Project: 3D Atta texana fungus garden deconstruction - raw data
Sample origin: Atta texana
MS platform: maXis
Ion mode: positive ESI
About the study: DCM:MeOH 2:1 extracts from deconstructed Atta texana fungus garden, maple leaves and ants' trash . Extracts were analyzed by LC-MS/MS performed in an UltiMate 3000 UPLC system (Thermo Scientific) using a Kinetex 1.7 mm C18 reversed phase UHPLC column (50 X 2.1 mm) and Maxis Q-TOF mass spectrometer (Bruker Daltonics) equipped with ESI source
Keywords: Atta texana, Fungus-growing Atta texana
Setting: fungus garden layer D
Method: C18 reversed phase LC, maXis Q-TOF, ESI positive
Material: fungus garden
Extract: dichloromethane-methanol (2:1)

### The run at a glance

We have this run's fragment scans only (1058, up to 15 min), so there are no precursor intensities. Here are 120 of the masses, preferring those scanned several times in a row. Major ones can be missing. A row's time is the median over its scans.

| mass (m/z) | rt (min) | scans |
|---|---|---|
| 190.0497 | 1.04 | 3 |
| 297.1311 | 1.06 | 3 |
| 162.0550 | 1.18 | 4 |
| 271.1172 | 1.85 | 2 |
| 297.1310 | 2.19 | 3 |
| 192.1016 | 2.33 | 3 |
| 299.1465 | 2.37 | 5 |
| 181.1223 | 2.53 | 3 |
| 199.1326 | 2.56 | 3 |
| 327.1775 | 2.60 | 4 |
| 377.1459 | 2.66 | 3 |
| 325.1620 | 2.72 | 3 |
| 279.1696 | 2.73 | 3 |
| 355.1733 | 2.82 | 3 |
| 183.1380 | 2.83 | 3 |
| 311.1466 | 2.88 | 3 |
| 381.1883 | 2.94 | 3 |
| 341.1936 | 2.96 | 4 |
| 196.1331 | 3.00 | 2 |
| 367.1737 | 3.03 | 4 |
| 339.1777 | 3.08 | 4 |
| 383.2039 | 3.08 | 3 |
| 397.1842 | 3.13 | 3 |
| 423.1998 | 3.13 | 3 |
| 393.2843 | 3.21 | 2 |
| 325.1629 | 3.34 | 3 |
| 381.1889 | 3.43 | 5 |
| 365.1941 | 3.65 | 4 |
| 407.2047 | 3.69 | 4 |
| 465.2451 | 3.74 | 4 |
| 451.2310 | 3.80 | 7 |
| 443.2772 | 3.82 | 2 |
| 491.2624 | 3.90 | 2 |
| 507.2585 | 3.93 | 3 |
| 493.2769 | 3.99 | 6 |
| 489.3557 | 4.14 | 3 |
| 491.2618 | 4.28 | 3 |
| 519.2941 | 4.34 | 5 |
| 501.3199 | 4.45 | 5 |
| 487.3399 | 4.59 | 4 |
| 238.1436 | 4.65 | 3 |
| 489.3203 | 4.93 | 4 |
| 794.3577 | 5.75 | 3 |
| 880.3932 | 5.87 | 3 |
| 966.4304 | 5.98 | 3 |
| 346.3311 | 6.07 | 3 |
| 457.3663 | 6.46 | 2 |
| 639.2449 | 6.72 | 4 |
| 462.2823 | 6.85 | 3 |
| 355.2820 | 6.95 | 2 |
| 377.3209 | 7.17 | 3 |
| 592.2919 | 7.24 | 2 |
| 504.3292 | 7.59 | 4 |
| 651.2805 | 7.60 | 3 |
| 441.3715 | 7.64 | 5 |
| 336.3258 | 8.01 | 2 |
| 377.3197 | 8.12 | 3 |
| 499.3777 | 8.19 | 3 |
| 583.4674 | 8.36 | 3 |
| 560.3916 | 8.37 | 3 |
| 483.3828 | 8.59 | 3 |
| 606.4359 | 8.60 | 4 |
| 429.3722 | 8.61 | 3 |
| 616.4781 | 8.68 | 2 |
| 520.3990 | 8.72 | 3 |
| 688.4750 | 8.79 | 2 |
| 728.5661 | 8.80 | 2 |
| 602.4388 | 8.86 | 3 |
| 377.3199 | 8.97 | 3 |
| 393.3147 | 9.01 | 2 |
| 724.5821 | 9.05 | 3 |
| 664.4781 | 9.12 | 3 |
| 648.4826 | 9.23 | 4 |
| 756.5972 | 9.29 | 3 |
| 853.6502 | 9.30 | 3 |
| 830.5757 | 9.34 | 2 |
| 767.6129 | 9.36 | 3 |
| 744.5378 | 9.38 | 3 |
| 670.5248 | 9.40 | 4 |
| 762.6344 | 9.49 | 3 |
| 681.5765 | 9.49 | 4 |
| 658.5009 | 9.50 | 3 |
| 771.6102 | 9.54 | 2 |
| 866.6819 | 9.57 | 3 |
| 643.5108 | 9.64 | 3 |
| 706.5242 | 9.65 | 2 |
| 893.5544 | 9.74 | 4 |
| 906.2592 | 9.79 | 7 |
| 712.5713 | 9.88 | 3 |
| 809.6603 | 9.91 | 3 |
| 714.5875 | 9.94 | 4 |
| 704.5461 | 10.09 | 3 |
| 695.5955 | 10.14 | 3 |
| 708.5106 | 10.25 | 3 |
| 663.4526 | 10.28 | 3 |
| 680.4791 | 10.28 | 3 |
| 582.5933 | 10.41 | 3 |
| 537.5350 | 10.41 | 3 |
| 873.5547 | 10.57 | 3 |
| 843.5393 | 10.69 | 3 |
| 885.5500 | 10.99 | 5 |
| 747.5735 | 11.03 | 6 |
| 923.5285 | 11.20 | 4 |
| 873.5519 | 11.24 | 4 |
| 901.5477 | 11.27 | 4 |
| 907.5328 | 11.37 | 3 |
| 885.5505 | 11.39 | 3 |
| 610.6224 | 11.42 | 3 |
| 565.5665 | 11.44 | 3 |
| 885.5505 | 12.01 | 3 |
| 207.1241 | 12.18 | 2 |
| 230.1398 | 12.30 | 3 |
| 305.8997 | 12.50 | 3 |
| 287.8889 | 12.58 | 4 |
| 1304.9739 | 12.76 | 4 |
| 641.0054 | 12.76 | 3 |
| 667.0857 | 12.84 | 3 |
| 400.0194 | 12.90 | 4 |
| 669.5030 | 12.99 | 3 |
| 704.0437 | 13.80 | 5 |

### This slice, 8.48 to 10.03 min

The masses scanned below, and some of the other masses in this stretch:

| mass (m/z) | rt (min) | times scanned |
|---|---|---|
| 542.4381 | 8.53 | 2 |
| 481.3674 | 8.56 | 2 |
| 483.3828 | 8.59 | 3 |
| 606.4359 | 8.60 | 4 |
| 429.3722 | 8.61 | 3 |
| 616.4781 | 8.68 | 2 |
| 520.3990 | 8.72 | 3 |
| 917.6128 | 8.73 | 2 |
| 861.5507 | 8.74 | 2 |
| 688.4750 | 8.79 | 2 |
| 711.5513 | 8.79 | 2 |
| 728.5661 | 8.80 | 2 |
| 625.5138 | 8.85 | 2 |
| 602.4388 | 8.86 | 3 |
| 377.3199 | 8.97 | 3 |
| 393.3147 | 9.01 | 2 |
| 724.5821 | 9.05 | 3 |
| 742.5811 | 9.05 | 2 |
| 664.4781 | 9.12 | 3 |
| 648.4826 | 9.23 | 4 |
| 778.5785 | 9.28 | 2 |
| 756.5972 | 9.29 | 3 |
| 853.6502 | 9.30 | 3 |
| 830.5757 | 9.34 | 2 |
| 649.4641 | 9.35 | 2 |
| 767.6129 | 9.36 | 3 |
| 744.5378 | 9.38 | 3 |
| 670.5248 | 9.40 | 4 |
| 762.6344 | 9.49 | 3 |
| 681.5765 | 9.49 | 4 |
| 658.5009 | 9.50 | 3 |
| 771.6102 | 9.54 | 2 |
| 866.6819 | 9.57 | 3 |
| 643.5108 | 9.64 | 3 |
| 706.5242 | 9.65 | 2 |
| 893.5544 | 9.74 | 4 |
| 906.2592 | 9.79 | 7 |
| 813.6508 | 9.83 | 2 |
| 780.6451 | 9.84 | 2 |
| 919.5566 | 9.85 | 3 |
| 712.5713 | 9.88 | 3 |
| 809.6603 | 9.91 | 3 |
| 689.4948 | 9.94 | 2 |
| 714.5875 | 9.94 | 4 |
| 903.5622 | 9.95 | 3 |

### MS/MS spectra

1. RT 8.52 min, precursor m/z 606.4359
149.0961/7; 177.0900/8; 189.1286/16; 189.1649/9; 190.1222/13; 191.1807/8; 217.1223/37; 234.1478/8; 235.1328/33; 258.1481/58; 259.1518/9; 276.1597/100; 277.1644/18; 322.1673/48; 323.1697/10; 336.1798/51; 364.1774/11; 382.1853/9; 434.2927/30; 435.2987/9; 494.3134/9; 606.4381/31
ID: Best ion formula, uncertain: C35H60NO7+. A better scan would help confirm this.
Peaks: 149.0961 = C10H13O+; 177.0900 = C11H13O2+; 190.1222 = C12H16NO+; 217.1223 = C14H17O2+; 234.1478 = C14H20NO2+; 235.1328 = C14H19O3+; 258.1481 = C16H20NO2+; 276.1597 = C16H22NO3+; 336.1798 = C18H26NO5+; 382.1853 = C19H28NO7+; 494.3134 = C27H44NO7+ (C8H16 lost); 606.4381 = precursor

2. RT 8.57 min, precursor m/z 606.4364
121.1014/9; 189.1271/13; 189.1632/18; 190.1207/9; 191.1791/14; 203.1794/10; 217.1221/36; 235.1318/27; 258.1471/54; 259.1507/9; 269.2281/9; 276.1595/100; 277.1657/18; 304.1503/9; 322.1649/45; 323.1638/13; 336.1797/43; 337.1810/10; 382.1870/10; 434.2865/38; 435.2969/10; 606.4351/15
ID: Best ion formula, uncertain: C35H60NO7+. A better scan would help confirm this.
Peaks: 121.1014 = C9H13+; 189.1271 = C13H17O+; 189.1632 = C14H21+; 191.1791 = C14H23+; 203.1794 = C15H23+; 217.1221 = C14H17O2+; 235.1318 = C14H19O3+; 276.1595 = C16H22NO3+; 322.1649 = C17H24NO5+; 323.1638 = C21H23O3+; 336.1797 = C18H26NO5+; 382.1870 = C19H28NO7+; 435.2969 = C25H41NO5+•; 606.4351 = precursor

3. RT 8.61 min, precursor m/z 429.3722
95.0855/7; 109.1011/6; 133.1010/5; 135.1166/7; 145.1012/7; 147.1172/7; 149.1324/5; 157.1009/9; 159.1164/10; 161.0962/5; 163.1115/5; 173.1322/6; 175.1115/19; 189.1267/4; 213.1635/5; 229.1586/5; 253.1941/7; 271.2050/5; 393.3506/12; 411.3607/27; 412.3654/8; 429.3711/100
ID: Tentatively CCC(CCC(C)C1CCC2C3C(=O)C=C4CC(O)CCC4(C)C3CCC12C)C(C)C or a related isomer (C29H48O2, [M+H]+). Class: Steroids and steroid derivatives.
Peaks: 95.0855 = C7H11+; 109.1011 = C8H13+; 133.1010 = C10H13+; 135.1166 = C10H15+; 145.1012 = C11H13+; 147.1172 = C11H15+; 149.1324 = C11H17+; 157.1009 = C12H13+; 159.1164 = C12H15+; 161.0962 = C11H13O+; 163.1115 = C11H15O+; 173.1322 = C13H17+; 175.1115 = C12H15O+; 189.1267 = C13H17O+; 213.1635 = C16H21+; 229.1586 = C16H21O+; 271.2050 = C19H27O+ (C10H22O lost); 393.3506 = C29H45+ (2 H2O lost); 411.3607 = C29H47O+ (H2O lost); 429.3711 = precursor
Chance of each structure for C29H48O2 [M+H]+: CCC(CCC(C)C1CCC2C3C(=O)C=C4CC(O)CCC4(C)C3CCC12C)C(C)C, p=0.24; 6alpha-hydroxystigmast-4-en-3-one, CCC(CCC(C)C1CCC2C3CC(O)C4=CC(=O)CCC4(C)C3CCC12C)C(C)C, p=0.10; CCC(CCC(C)C1CCC2C3C(C=O)=C4CC(O)CCC4(C)C3CCC12C)C(C)C, p=0.05; not listed, p=0.61

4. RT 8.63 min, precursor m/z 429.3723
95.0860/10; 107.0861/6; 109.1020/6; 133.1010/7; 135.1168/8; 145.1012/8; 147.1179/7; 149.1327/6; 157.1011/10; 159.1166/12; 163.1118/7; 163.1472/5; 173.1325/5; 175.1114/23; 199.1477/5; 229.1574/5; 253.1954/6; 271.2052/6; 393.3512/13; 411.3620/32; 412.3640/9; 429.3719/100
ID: Tentatively CCC(CCC(C)C1CCC2C3C(=O)C=C4CC(O)CCC4(C)C3CCC12C)C(C)C or a related isomer (C29H48O2, [M+H]+). Class: Steroids and steroid derivatives.
Peaks: 95.0860 = C7H11+; 107.0861 = C8H11+; 109.1020 = C8H13+; 133.1010 = C10H13+; 135.1168 = C10H15+; 145.1012 = C11H13+; 149.1327 = C11H17+; 157.1011 = C12H13+; 159.1166 = C12H15+; 163.1118 = C11H15O+; 163.1472 = C12H19+; 173.1325 = C13H17+; 175.1114 = C12H15O+; 199.1477 = C15H19+; 229.1574 = C16H21O+; 271.2052 = C19H27O+ (C10H22O lost); 393.3512 = C29H45+ (2 H2O lost); 411.3620 = C29H47O+ (H2O lost); 429.3719 = precursor
Chance of each structure for C29H48O2 [M+H]+: CCC(CCC(C)C1CCC2C3C(=O)C=C4CC(O)CCC4(C)C3CCC12C)C(C)C, p=0.35; CCC(CCC(C)C1CCC2C3C(C=O)=C4CC(O)CCC4(C)C3CCC12C)C(C)C, p=0.07; Stigmastane-3,6-dione, CCC(CCC(C)C1CCC2C3CC(=O)C4CC(=O)CCC4(C)C3CCC12C)C(C)C, p=0.05; not listed, p=0.53

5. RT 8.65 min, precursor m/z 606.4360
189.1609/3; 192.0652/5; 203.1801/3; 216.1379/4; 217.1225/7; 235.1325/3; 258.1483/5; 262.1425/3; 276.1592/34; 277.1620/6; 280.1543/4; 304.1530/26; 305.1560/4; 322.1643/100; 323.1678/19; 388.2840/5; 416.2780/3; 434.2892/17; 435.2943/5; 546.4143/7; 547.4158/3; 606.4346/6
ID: Best ion formula, uncertain: C35H60NO7+. A better scan would help confirm this.
Peaks: 192.0652 = C10H10NO3+; 217.1225 = C14H17O2+; 258.1483 = C16H20NO2+; 276.1592 = C16H22NO3+; 280.1543 = C15H22NO4+; 304.1530 = C17H22NO4+; 322.1643 = C17H24NO5+; 388.2840 = C24H38NO3+; 434.2892 = C25H40NO5+ (C10H20O2 lost); 546.4143 = C33H56NO5+ (C2H4O2 lost); 606.4346 = precursor

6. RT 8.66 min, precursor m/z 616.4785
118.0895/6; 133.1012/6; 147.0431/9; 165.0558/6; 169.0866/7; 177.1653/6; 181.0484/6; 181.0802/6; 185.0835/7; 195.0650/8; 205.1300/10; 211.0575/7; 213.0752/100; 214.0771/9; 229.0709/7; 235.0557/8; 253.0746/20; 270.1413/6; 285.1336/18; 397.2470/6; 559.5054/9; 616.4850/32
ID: Reads as siloxane background ion. A better scan would help confirm this.

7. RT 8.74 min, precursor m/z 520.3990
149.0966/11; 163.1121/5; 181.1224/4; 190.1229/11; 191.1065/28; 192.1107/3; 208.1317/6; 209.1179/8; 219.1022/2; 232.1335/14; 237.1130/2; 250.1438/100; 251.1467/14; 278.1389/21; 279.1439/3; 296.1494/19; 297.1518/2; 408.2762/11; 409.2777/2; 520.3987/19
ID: Candidate ion formulas, none certain: C31H54NO5+, score 0.87. Under C31H54NO5+: peaks explained: 408.2762 C23H38NO5+, 296.1494 C15H22NO5+, 278.1389 C15H20NO4+, 250.1438 C14H20NO3+, 232.1335 C14H18NO2+, 209.1179 C12H17O3+, 191.1065 C12H15O2+, 190.1229 C12H16NO+, 163.1121 C11H15O+, 149.0966 C10H13O+.

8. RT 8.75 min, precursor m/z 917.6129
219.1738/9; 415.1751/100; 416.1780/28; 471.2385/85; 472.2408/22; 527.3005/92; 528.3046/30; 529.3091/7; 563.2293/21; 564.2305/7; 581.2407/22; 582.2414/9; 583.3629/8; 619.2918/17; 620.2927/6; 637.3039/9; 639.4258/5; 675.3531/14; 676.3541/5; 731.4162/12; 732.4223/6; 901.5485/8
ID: Tentatively CC(C)(C)c1cc(CCC(=O)OCC(CO)(COC(=O)CCc2cc(C(C)(C)C)c(O)c(C(C)(C)C)c2)COC(=O)CCc2cc(C(C)(C)C)c(O)c(C(C)(C)C)c2)cc(C(C)(C)C)c1O (C56H84O10, [M+H]+). A better scan would help confirm this.
Peaks: 219.1738 = C15H23O+; 415.1751 = C23H27O7+; 471.2385 = C27H35O7+; 527.3005 = C31H43O7+; 563.2293 = C32H35O9+; 581.2407 = C32H37O10+; 583.3629 = C35H51O7+; 619.2918 = C36H43O9+; 639.4258 = C39H59O7+; 675.3531 = C40H51O9+; 731.4162 = C44H59O9+ (C12H26O lost)
Chance of each structure for C56H84O10 [M+H]+: CC(C)(C)c1cc(CCC(=O)OCC(CO)(COC(=O)CCc2cc(C(C)(C)C)c(O)c(C(C)(C)C)c2)COC(=O)CCc2cc(C(C)(C)C)c(O)c(C(C)(C)C)c2)cc(C(C)(C)C)c1O, p=0.68; not listed, p=0.32

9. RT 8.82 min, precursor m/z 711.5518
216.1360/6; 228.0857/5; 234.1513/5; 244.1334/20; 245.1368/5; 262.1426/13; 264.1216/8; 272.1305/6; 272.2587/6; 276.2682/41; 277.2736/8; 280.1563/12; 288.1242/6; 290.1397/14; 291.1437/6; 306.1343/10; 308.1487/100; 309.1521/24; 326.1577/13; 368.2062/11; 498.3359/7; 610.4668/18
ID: Candidate ion formulas, none certain: C40H75N2O8+, score 0.27.

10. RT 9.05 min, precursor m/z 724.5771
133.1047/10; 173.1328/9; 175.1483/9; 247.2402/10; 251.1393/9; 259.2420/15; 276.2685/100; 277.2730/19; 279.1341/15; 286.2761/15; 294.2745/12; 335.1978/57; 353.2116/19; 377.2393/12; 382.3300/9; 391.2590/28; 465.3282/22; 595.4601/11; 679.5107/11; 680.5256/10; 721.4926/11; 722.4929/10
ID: Fragments with one fitting formula: 173.1328 C13H17+.

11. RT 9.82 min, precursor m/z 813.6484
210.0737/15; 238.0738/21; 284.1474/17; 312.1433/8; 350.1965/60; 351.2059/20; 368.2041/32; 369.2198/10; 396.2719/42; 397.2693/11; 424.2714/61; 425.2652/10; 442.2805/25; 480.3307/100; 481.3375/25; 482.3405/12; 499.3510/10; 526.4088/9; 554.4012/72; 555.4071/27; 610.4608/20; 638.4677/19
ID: Not annotated.

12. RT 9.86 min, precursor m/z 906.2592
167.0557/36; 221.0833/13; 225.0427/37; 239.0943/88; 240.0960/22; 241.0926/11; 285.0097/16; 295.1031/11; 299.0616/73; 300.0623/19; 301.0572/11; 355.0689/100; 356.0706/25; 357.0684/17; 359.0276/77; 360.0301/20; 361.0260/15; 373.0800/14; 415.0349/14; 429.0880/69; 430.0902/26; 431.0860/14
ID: Reads as siloxane background ion.

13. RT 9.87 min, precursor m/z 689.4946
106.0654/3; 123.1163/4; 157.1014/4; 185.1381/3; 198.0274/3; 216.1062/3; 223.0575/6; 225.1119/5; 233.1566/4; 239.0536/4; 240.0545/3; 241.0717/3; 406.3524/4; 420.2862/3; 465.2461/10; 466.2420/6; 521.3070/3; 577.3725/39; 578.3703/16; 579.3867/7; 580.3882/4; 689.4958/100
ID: Fragments with one fitting formula: 157.1014 C12H13+, 123.1163 C9H15+, 106.0654 C7H8N+.

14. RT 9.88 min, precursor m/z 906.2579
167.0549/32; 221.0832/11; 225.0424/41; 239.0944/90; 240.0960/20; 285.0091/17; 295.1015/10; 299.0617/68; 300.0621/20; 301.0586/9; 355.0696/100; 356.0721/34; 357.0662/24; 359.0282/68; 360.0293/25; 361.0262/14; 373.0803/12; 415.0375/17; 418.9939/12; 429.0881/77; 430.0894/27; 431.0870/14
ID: Reads as siloxane background ion.

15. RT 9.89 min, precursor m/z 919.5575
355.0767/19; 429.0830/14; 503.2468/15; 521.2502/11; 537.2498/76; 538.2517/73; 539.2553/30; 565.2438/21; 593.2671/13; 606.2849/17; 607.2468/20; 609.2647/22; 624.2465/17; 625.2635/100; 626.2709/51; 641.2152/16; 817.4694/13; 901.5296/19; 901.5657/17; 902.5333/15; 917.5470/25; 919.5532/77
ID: Best ion formula, uncertain: C55H75N4O8+. A better scan would help confirm this.
Peaks: 429.0830 = C22H13N4O6+; 503.2468 = C37H31N2+; 521.2502 = C31H37O7+; 538.2517 = C29H36N3O7+; 565.2438 = C33H33N4O5+; 593.2671 = C36H37N2O6+; 606.2849 = C38H40NO6+; 624.2465 = C36H36N2O8+•; 625.2635 = C35H37N4O7+; 626.2709 = C35H38N4O7+•; 902.5333 = C55H72N3O8+ (NH3 lost)

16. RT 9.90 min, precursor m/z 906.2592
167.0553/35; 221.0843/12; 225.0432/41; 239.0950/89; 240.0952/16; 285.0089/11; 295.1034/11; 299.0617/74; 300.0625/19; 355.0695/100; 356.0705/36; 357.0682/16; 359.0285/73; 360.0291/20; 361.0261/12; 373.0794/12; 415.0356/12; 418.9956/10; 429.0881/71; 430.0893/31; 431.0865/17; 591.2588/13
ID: Reads as siloxane background ion.

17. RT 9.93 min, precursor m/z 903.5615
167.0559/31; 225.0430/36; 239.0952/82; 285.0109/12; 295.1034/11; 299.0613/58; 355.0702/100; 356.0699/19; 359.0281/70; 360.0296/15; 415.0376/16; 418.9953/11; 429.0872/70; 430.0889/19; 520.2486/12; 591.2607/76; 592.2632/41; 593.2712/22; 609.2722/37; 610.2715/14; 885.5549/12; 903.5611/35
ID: Reads as siloxane background ion.

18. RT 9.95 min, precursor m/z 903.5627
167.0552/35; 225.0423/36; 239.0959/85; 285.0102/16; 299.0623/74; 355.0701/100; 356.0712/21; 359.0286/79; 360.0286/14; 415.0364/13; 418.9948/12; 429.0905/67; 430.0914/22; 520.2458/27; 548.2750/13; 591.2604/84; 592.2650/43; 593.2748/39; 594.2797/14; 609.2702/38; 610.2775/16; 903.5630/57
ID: Reads as siloxane background ion.

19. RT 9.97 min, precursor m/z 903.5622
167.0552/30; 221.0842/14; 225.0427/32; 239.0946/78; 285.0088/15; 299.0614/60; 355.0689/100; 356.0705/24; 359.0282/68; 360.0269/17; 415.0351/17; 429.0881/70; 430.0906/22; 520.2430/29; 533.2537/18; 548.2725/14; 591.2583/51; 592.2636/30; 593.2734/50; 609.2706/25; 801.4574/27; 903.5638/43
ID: Reads as siloxane background ion.

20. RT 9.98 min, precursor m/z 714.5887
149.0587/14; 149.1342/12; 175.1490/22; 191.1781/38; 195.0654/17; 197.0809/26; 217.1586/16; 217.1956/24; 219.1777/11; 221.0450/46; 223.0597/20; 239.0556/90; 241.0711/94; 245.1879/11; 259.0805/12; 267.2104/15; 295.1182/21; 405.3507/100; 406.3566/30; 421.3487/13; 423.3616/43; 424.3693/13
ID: No confident match or formula.

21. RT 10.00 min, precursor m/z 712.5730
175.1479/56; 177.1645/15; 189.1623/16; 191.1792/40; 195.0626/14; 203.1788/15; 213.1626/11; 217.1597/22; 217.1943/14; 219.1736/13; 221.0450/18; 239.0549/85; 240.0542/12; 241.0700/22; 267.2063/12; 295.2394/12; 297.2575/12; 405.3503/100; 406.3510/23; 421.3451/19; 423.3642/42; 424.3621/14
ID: Not annotated.

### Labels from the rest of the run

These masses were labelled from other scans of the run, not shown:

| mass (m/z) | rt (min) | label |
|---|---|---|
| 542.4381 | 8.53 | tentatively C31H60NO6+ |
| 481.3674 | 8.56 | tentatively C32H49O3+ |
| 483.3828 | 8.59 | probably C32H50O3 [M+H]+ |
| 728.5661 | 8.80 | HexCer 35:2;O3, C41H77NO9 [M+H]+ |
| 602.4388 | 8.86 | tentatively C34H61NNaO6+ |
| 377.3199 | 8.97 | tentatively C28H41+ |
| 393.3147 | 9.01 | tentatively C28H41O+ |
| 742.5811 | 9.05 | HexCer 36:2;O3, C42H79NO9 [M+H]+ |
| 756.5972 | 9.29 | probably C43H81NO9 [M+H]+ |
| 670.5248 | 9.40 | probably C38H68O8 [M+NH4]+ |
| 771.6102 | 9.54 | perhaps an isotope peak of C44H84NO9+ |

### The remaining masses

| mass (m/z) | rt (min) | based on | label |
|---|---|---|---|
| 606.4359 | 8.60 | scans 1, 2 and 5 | tentatively C35H60NO7+ |
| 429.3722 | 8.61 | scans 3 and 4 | tentatively CCC(CCC(C)C1CCC2C3C(=O)C=C4CC(O)CCC4(C)C3CCC12C)C(C)C or an isomer, C29H48O2 [M+H]+ |
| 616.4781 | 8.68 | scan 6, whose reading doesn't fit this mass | unlabelled |
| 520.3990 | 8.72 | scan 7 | unlabelled |
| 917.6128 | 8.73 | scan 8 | tentatively CC(C)(C)c1cc(CCC(=O)OCC(CO)(COC(=O)CCc2cc(C(C)(C)C)c(O)c(C(C)(C)C)c2)COC(=O)CCc2cc(C(C)(C)C)c(O)c(C(C)(C)C)c2)cc(C(C)(C)C)c1O, C56H84O10 [M+H]+, usually a lab contaminant |
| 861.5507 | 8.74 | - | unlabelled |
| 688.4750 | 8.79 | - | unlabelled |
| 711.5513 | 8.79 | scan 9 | unlabelled |
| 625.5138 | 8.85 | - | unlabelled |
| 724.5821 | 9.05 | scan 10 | unlabelled |
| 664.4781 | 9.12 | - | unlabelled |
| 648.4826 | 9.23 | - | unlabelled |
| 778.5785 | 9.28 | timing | probably [M+Na]+ of the molecule that gives 756.5972 (C43H81NO9) |
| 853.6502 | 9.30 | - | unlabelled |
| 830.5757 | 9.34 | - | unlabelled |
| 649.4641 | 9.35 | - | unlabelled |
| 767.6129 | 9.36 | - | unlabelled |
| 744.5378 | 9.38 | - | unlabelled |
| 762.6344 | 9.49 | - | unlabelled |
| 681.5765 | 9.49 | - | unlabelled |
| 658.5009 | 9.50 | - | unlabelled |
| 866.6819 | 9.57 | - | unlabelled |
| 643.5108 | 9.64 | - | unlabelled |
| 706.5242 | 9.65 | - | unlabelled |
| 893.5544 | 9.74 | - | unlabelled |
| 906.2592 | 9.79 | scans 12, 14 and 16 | probably a siloxane background ion |
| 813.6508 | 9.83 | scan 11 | unlabelled |
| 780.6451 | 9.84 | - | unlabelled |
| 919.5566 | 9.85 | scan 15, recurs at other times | tentatively C55H75N4O8+ (perhaps background, or a peak's tail) |
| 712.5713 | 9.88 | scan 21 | unlabelled |
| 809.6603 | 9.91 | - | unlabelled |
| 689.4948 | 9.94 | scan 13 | unlabelled |
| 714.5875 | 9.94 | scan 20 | unlabelled |
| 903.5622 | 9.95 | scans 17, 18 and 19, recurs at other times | probably a siloxane background ion (perhaps background, or a peak's tail) |

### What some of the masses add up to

- At 9.29 min, 2 masses probably come from one molecule, C43H81NO9: 756.5972 [M+H]+ and 778.5785 [M+Na]+.